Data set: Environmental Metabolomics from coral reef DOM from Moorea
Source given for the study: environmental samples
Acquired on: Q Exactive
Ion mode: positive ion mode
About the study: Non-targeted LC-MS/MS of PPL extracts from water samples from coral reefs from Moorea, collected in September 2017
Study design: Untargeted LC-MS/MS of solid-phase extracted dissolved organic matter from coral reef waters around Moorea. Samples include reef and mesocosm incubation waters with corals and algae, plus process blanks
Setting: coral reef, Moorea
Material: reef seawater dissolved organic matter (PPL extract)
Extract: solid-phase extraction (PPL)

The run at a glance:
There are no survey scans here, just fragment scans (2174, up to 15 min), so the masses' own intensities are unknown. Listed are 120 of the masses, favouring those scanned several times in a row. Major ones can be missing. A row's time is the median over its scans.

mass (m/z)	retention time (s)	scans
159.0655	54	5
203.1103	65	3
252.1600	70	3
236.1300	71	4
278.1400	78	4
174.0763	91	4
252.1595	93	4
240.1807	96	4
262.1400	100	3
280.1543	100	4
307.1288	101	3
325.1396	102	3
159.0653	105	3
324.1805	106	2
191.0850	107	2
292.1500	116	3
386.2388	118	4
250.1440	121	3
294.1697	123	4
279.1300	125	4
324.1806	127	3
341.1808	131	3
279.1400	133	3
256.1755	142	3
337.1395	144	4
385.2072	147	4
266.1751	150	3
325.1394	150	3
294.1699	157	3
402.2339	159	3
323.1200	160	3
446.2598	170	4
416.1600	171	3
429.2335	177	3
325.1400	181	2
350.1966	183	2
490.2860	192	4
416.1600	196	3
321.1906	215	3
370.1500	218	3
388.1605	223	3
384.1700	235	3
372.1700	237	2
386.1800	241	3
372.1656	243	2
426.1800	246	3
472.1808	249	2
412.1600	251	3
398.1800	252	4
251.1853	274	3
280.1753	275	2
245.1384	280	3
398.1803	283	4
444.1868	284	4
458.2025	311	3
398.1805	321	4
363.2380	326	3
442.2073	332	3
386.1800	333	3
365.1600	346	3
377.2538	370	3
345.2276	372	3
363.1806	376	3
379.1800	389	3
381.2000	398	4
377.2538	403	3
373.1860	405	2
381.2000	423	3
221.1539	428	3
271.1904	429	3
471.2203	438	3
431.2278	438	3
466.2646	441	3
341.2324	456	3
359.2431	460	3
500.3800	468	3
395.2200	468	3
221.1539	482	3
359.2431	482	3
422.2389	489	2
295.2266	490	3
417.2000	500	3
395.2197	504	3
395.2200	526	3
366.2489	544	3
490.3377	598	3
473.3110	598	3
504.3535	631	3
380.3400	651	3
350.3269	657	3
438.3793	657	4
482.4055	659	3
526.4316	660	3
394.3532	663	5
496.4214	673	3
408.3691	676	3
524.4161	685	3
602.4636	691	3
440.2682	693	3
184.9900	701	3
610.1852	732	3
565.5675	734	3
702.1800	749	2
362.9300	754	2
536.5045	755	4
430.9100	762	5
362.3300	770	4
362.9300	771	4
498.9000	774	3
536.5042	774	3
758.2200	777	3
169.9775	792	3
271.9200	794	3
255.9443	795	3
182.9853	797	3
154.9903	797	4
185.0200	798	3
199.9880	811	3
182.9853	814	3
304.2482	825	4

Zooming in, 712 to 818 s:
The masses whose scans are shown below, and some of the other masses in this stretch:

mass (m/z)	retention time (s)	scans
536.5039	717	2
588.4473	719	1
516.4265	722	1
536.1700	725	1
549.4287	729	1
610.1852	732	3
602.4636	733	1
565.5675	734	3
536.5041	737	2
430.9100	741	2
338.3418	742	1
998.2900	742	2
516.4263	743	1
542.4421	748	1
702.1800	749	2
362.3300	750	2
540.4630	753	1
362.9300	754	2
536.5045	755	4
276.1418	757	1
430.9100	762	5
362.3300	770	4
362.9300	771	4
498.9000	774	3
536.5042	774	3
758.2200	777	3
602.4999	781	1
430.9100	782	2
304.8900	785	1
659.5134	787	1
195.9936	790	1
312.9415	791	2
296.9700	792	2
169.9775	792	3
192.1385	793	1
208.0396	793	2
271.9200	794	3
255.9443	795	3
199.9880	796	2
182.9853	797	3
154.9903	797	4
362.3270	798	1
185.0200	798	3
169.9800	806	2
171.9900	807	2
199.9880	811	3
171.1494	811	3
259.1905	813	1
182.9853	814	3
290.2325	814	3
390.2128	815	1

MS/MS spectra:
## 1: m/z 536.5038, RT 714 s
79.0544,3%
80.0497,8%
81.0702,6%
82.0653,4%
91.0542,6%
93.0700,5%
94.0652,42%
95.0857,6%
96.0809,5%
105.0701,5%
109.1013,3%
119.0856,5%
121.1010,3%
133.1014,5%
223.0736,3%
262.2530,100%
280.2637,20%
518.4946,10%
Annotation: C34H66NO3+; most likely C34H65NO3 as [M+H]+. No structure assigned.
Peaks: 518.4946 = C34H64NO2+ (loss of H2O); 280.2637 = C18H34NO+; 262.2530 = C18H32N+; 133.1014 = C10H13+; 119.0856 = C9H11+; 105.0701 = C8H9+; 96.0809 = C6H10N+; 95.0857 = C7H11+; 94.0652 = C6H8N+; 93.0700 = C7H9+; 91.0542 = C7H7+; 82.0653 = C5H8N+; 81.0702 = C6H9+; 80.0497 = C5H6N+

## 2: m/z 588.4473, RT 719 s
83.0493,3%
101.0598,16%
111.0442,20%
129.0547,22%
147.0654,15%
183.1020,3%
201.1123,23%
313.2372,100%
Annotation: Ion formula C32H62NO8+; adduct and structure open.
Peaks: 313.2372 = C18H33O4+; 201.1123 = C10H17O4+; 147.0654 = C6H11O4+; 129.0547 = C6H9O3+; 111.0442 = C6H7O2+; 101.0598 = C5H9O2+

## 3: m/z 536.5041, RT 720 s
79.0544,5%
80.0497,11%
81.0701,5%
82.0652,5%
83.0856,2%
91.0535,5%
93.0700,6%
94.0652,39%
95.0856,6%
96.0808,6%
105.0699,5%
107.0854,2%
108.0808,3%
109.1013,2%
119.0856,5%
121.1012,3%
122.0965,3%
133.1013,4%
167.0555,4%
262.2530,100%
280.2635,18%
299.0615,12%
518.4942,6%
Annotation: C34H66NO3+; most likely C34H65NO3 as [M+H]+. No structure assigned.
Peaks: 518.4942 = C34H64NO2+ (loss of H2O); 280.2635 = C18H34NO+; 262.2530 = C18H32N+; 119.0856 = C9H11+; 105.0699 = C8H9+; 96.0808 = C6H10N+; 95.0856 = C7H11+; 94.0652 = C6H8N+; 93.0700 = C7H9+; 91.0535 = C7H7+; 82.0652 = C5H8N+; 81.0701 = C6H9+; 80.0497 = C5H6N+; 79.0544 = C6H7+

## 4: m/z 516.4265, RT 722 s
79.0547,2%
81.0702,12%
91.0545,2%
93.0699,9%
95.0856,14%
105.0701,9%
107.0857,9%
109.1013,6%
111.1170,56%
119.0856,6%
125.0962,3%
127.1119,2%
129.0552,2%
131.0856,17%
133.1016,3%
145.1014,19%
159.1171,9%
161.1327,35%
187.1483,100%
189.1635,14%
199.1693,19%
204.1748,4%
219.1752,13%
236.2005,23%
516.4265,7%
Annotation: Best ion formula, uncertain: C29H58NO6+. Another ion of the same compound would help confirm this.
Peaks: 516.4265 = precursor; 236.2005 = C15H26NO+; 219.1752 = C15H23O+; 199.1693 = C12H23O2+; 189.1635 = C14H21+; 187.1483 = C14H19+; 161.1327 = C12H17+; 159.1171 = C12H15+; 145.1014 = C11H13+; 131.0856 = C10H11+; 119.0856 = C9H11+; 111.1170 = C8H15+; 109.1013 = C8H13+; 107.0857 = C8H11+; 105.0701 = C8H9+; 95.0856 = C7H11+; 93.0699 = C7H9+; 81.0702 = C6H9+

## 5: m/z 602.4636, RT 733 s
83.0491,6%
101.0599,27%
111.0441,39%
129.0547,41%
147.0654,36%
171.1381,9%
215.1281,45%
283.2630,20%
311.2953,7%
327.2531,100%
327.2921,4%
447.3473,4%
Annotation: C33H64NO8+; most likely C33H60O8 as [M+NH4]+. No structure assigned.
Peaks: 327.2531 = C19H35O4+; 311.2953 = C20H39O2+; 283.2630 = C18H35O2+; 215.1281 = C11H19O4+; 171.1381 = C10H19O2+; 147.0654 = C6H11O4+; 129.0547 = C6H9O3+; 111.0441 = C6H7O2+; 101.0599 = C5H9O2+; 83.0491 = C5H7O+
Ranked candidates for C33H60O8 [M+NH4]+: 0.11 CCCCC(CC)COC(=O)CCCCC(=O)OCC(C)(C)COC(=O)CCCCC(=O)OCC(CC)CCCC (in silico); 0.89 not listed

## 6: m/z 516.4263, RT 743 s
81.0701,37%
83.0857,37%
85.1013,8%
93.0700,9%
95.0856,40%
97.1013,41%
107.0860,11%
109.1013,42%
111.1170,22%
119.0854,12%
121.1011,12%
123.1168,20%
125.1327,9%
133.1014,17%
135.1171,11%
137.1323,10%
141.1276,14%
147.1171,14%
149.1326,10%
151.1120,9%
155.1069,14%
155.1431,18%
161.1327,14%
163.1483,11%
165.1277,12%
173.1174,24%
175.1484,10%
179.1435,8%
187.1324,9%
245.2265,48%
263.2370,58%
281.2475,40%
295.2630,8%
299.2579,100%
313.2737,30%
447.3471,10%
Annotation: C29H58NO6+; most likely C29H54O6 as [M+NH4]+. No structure assigned.
Peaks: 313.2737 = C19H37O3+; 299.2579 = C18H35O3+; 295.2630 = C19H35O2+; 281.2475 = C18H33O2+; 263.2370 = C18H31O+; 245.2265 = C18H29+; 187.1324 = C10H19O3+; 179.1435 = C12H19O+; 175.1484 = C13H19+; 173.1174 = C9H17O3+; 165.1277 = C11H17O+; 163.1483 = C12H19+; 161.1327 = C12H17+; 155.1431 = C10H19O+; 155.1069 = C9H15O2+; 151.1120 = C10H15O+; 149.1326 = C11H17+; 147.1171 = C11H15+; 141.1276 = C9H17O+; 137.1323 = C10H17+; 135.1171 = C10H15+; 133.1014 = C10H13+; 125.1327 = C9H17+; 123.1168 = C9H15+; 121.1011 = C9H13+; 119.0854 = C9H11+; 111.1170 = C8H15+; 109.1013 = C8H13+; 107.0860 = C8H11+; 97.1013 = C7H13+; 95.0856 = C7H11+; 93.0700 = C7H9+; 85.1013 = C6H13+; 83.0857 = C6H11+; 81.0701 = C6H9+

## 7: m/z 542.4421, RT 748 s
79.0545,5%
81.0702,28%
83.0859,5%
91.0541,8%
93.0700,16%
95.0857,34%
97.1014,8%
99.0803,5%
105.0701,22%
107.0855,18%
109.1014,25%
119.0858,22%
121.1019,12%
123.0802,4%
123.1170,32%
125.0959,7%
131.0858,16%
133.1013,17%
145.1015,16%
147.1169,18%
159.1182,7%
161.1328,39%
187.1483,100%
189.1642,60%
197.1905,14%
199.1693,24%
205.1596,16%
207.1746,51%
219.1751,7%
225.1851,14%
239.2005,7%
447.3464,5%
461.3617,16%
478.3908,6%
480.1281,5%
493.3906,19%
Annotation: C31H60NO6+; most likely C31H56O6 as [M+NH4]+. No structure assigned.
Peaks: 493.3906 = C30H53O5+; 478.3908 = C29H52NO4+; 461.3617 = C29H49O4+; 447.3464 = C28H47O4+; 239.2005 = C15H27O2+; 225.1851 = C14H25O2+; 219.1751 = C15H23O+; 207.1746 = C14H23O+; 205.1596 = C14H21O+; 199.1693 = C12H23O2+; 197.1905 = C13H25O+; 189.1642 = C14H21+; 187.1483 = C14H19+; 161.1328 = C12H17+; 147.1169 = C11H15+; 145.1015 = C11H13+; 133.1013 = C10H13+; 131.0858 = C10H11+; 125.0959 = C8H13O+; 123.1170 = C9H15+; 123.0802 = C8H11O+; 121.1019 = C9H13+; 119.0858 = C9H11+; 109.1014 = C8H13+; 107.0855 = C8H11+; 105.0701 = C8H9+; 99.0803 = C6H11O+; 97.1014 = C7H13+; 95.0857 = C7H11+; 93.0700 = C7H9+; 91.0541 = C7H7+; 83.0859 = C6H11+; 81.0702 = C6H9+; 79.0545 = C6H7+

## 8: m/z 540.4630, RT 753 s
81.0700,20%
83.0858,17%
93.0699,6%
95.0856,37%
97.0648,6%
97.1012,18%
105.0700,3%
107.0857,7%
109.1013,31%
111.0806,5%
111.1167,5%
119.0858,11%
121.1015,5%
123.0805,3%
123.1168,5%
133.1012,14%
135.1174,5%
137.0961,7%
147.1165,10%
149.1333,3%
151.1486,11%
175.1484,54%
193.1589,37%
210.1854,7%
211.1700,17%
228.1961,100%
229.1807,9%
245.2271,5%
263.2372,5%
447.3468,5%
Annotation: Best ion formula, uncertain: C32H62NO5+.
Peaks: 263.2372 = C18H31O+; 245.2271 = C18H29+; 229.1807 = C13H25O3+; 228.1961 = C13H26NO2+; 211.1700 = C13H23O2+; 210.1854 = C13H24NO+; 193.1589 = C13H21O+; 175.1484 = C13H19+; 151.1486 = C11H19+; 147.1165 = C11H15+; 137.0961 = C9H13O+; 135.1174 = C10H15+; 133.1012 = C10H13+; 123.1168 = C9H15+; 121.1015 = C9H13+; 119.0858 = C9H11+; 111.1167 = C8H15+; 111.0806 = C7H11O+; 109.1013 = C8H13+; 107.0857 = C8H11+; 97.1012 = C7H13+; 97.0648 = C6H9O+; 95.0856 = C7H11+; 93.0699 = C7H9+; 83.0858 = C6H11+; 81.0700 = C6H9+

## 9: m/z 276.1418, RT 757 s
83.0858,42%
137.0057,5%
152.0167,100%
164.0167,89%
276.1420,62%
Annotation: Ion C16H22NOS+; neutral C16H21NOS, RDBE 7; structure open.
Peaks: 276.1420 = precursor; 164.0167 = C8H6NOS+; 152.0167 = C7H6NOS+; 137.0057 = C7H5OS+; 83.0858 = C6H11+

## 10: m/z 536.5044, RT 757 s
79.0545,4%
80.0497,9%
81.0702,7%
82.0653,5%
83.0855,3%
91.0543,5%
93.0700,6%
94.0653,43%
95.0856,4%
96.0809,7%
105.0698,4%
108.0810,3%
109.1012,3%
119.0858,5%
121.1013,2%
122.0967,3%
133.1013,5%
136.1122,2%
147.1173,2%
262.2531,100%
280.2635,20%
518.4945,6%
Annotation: C34H66NO3+; most likely C34H65NO3 as [M+H]+. No structure assigned.
Peaks: 518.4945 = C34H64NO2+ (loss of H2O); 280.2635 = C18H34NO+; 262.2531 = C18H32N+; 133.1013 = C10H13+; 119.0858 = C9H11+; 105.0698 = C8H9+; 96.0809 = C6H10N+; 95.0856 = C7H11+; 94.0653 = C6H8N+; 93.0700 = C7H9+; 91.0543 = C7H7+; 82.0653 = C5H8N+; 81.0702 = C6H9+; 80.0497 = C5H6N+; 79.0545 = C6H7+

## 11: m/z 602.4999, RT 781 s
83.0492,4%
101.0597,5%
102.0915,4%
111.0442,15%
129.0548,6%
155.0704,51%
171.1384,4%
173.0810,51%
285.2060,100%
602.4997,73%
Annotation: Level 4: C34H68NO7+.
Peaks: 602.4997 = precursor; 285.2060 = C16H29O4+; 173.0810 = C8H13O4+; 155.0704 = C8H11O3+; 129.0548 = C6H9O3+; 111.0442 = C6H7O2+; 101.0597 = C5H9O2+; 83.0492 = C5H7O+

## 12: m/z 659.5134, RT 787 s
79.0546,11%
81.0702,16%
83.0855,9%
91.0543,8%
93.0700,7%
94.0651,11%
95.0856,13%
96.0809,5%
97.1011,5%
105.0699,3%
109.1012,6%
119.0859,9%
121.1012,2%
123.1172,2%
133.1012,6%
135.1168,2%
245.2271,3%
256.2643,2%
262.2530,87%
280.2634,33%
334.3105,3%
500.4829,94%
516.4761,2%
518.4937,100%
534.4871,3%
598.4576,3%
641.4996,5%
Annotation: C36H72N2O6P+; most likely C36H71N2O6P as [M+H]+. No structure assigned. Class: Organic phosphoric acids and derivatives.
Peaks: 518.4937 = C34H64NO2+; 500.4829 = C34H62NO+; 280.2634 = C18H34NO+; 262.2530 = C18H32N+; 133.1012 = C10H13+; 119.0859 = C9H11+; 109.1012 = C8H13+; 97.1011 = C7H13+; 96.0809 = C6H10N+; 95.0856 = C7H11+; 94.0651 = C6H8N+; 93.0700 = C7H9+; 91.0543 = C7H7+; 83.0855 = C6H11+; 81.0702 = C6H9+; 79.0546 = C6H7+

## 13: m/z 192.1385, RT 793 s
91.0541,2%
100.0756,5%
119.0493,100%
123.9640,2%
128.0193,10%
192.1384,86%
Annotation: Ion formula C12H18NO+; adduct and structure open. Class: Benzene and substituted derivatives.
Peaks: 192.1384 = precursor; 119.0493 = C8H7O+ (loss of C4H11N); 100.0756 = C5H10NO+ (loss of C7H8)

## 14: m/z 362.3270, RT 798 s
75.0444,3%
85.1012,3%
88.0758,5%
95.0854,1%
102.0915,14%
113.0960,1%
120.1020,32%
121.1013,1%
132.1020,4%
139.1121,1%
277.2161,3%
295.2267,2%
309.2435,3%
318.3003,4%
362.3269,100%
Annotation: C20H44NO4+; most likely C20H44NO4 as [M]+. No structure assigned. Class: Organonitrogen compounds.
Peaks: 362.3269 = precursor; 318.3003 = C18H40NO3+ (loss of C2H4O); 139.1121 = C9H15O+; 132.1020 = C6H14NO2+; 120.1020 = C5H14NO2+; 102.0915 = C5H12NO+; 88.0758 = C4H10NO+; 85.1012 = C6H13+; 75.0444 = C3H7O2+

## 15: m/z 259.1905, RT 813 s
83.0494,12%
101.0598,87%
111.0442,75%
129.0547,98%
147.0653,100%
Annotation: Likely Mono(2-ethylhexyl) adipate, CCCCC(CC)COC(=O)CCCCC(=O)O or a close isomer (C14H26O4, [M+H]+). Class: Fatty Acyls.
Peaks: 147.0653 = C6H11O4+; 129.0547 = C6H9O3+; 111.0442 = C6H7O2+; 101.0598 = C5H9O2+; 83.0494 = C5H7O+
Ranked candidates for C14H26O4 [M+H]+: 0.26 Mono(2-ethylhexyl) adipate, CCCCC(CC)COC(=O)CCCCC(=O)O; 0.04 Diisobutyl adipate, CC(C)COC(=O)CCCCC(=O)OCC(C)C; 0.70 not listed

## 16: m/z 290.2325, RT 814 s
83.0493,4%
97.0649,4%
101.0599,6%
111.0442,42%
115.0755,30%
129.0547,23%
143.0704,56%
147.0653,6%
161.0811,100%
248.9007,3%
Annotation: C15H32NO4+; most likely C15H28O4 as [M+NH4]+. No structure assigned.
Peaks: 161.0811 = C7H13O4+; 147.0653 = C6H11O4+; 143.0704 = C7H11O3+; 129.0547 = C6H9O3+; 115.0755 = C6H11O2+; 111.0442 = C6H7O2+; 101.0599 = C5H9O2+; 97.0649 = C6H9O+; 83.0493 = C5H7O+

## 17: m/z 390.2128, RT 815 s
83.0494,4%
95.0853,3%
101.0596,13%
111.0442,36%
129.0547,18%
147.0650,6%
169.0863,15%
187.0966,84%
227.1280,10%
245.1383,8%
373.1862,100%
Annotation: Ion formula C18H32NO8+; adduct and structure open. Class: Carboxylic acids and derivatives.
Peaks: 373.1862 = C18H29O8+ (loss of NH3); 245.1383 = C12H21O5+; 227.1280 = C12H19O4+; 187.0966 = C9H15O4+; 169.0863 = C9H13O3+; 147.0650 = C6H11O4+; 129.0547 = C6H9O3+; 111.0442 = C6H7O2+; 101.0596 = C5H9O2+

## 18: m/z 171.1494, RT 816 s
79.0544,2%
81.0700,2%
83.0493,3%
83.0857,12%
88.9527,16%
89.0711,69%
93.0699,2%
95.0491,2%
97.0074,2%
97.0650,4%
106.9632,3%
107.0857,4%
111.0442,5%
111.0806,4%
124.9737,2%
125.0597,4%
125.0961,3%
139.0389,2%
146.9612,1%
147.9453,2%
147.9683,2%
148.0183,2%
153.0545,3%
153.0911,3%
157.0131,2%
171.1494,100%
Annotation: C9H19N2O+; most likely C9H18N2O as [M+H]+. No structure assigned.
Peaks: 171.1494 = precursor; 125.0961 = C8H13O+ (loss of CH6N2); 111.0806 = C7H11O+ (loss of C2H8N2); 107.0857 = C8H11+; 97.0650 = C6H9O+ (loss of C3H10N2); 89.0711 = C3H9N2O+ (loss of C6H10); 83.0857 = C6H11+ (loss of C3H8N2O); 83.0493 = C5H7O+ (loss of C4H12N2)

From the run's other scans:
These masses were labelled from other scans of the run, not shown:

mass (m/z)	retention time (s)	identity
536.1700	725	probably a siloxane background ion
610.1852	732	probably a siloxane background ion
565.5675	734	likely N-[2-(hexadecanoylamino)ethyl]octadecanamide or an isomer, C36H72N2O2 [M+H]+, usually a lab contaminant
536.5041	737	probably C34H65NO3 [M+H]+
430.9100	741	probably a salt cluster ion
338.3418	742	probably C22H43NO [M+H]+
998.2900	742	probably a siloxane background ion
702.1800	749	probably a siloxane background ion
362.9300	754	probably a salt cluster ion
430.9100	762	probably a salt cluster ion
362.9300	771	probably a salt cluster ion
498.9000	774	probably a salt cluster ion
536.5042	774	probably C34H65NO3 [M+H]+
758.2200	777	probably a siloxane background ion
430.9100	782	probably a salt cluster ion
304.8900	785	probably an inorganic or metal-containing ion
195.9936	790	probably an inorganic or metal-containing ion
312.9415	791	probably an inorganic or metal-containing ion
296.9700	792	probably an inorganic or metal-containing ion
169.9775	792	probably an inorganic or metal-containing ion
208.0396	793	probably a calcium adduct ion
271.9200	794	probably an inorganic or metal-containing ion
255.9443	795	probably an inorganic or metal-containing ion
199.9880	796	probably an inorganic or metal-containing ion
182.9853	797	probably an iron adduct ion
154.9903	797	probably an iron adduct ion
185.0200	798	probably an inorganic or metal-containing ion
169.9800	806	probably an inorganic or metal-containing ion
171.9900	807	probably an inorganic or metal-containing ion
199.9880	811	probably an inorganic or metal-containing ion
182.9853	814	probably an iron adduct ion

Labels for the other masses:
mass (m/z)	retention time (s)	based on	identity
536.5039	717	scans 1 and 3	probably C34H65NO3 [M+H]+
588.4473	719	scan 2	C32H62NO8+
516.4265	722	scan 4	tentatively C29H58NO6+
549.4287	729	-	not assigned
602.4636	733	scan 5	probably C33H60O8 [M+NH4]+
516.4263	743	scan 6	probably C29H54O6 [M+NH4]+
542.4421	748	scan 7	probably C31H56O6 [M+NH4]+
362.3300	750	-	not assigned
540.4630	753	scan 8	tentatively C32H62NO5+
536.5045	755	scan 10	probably C34H65NO3 [M+H]+
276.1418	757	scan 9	C16H22NOS+
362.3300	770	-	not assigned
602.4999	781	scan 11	C34H68NO7+
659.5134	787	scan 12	probably C36H71N2O6P [M+H]+
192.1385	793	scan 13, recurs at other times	C12H18NO+ (perhaps background, or a peak's tail)
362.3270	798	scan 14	probably C20H44NO4 [M]+
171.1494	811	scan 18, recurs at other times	probably C9H18N2O [M+H]+ (perhaps background, or a peak's tail)
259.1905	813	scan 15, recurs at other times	likely Mono(2-ethylhexyl) adipate or an isomer, C14H26O4 [M+H]+, usually a lab contaminant (perhaps background, or a peak's tail)
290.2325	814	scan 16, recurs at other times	probably C15H28O4 [M+NH4]+ (perhaps background, or a peak's tail)
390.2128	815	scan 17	C18H32NO8+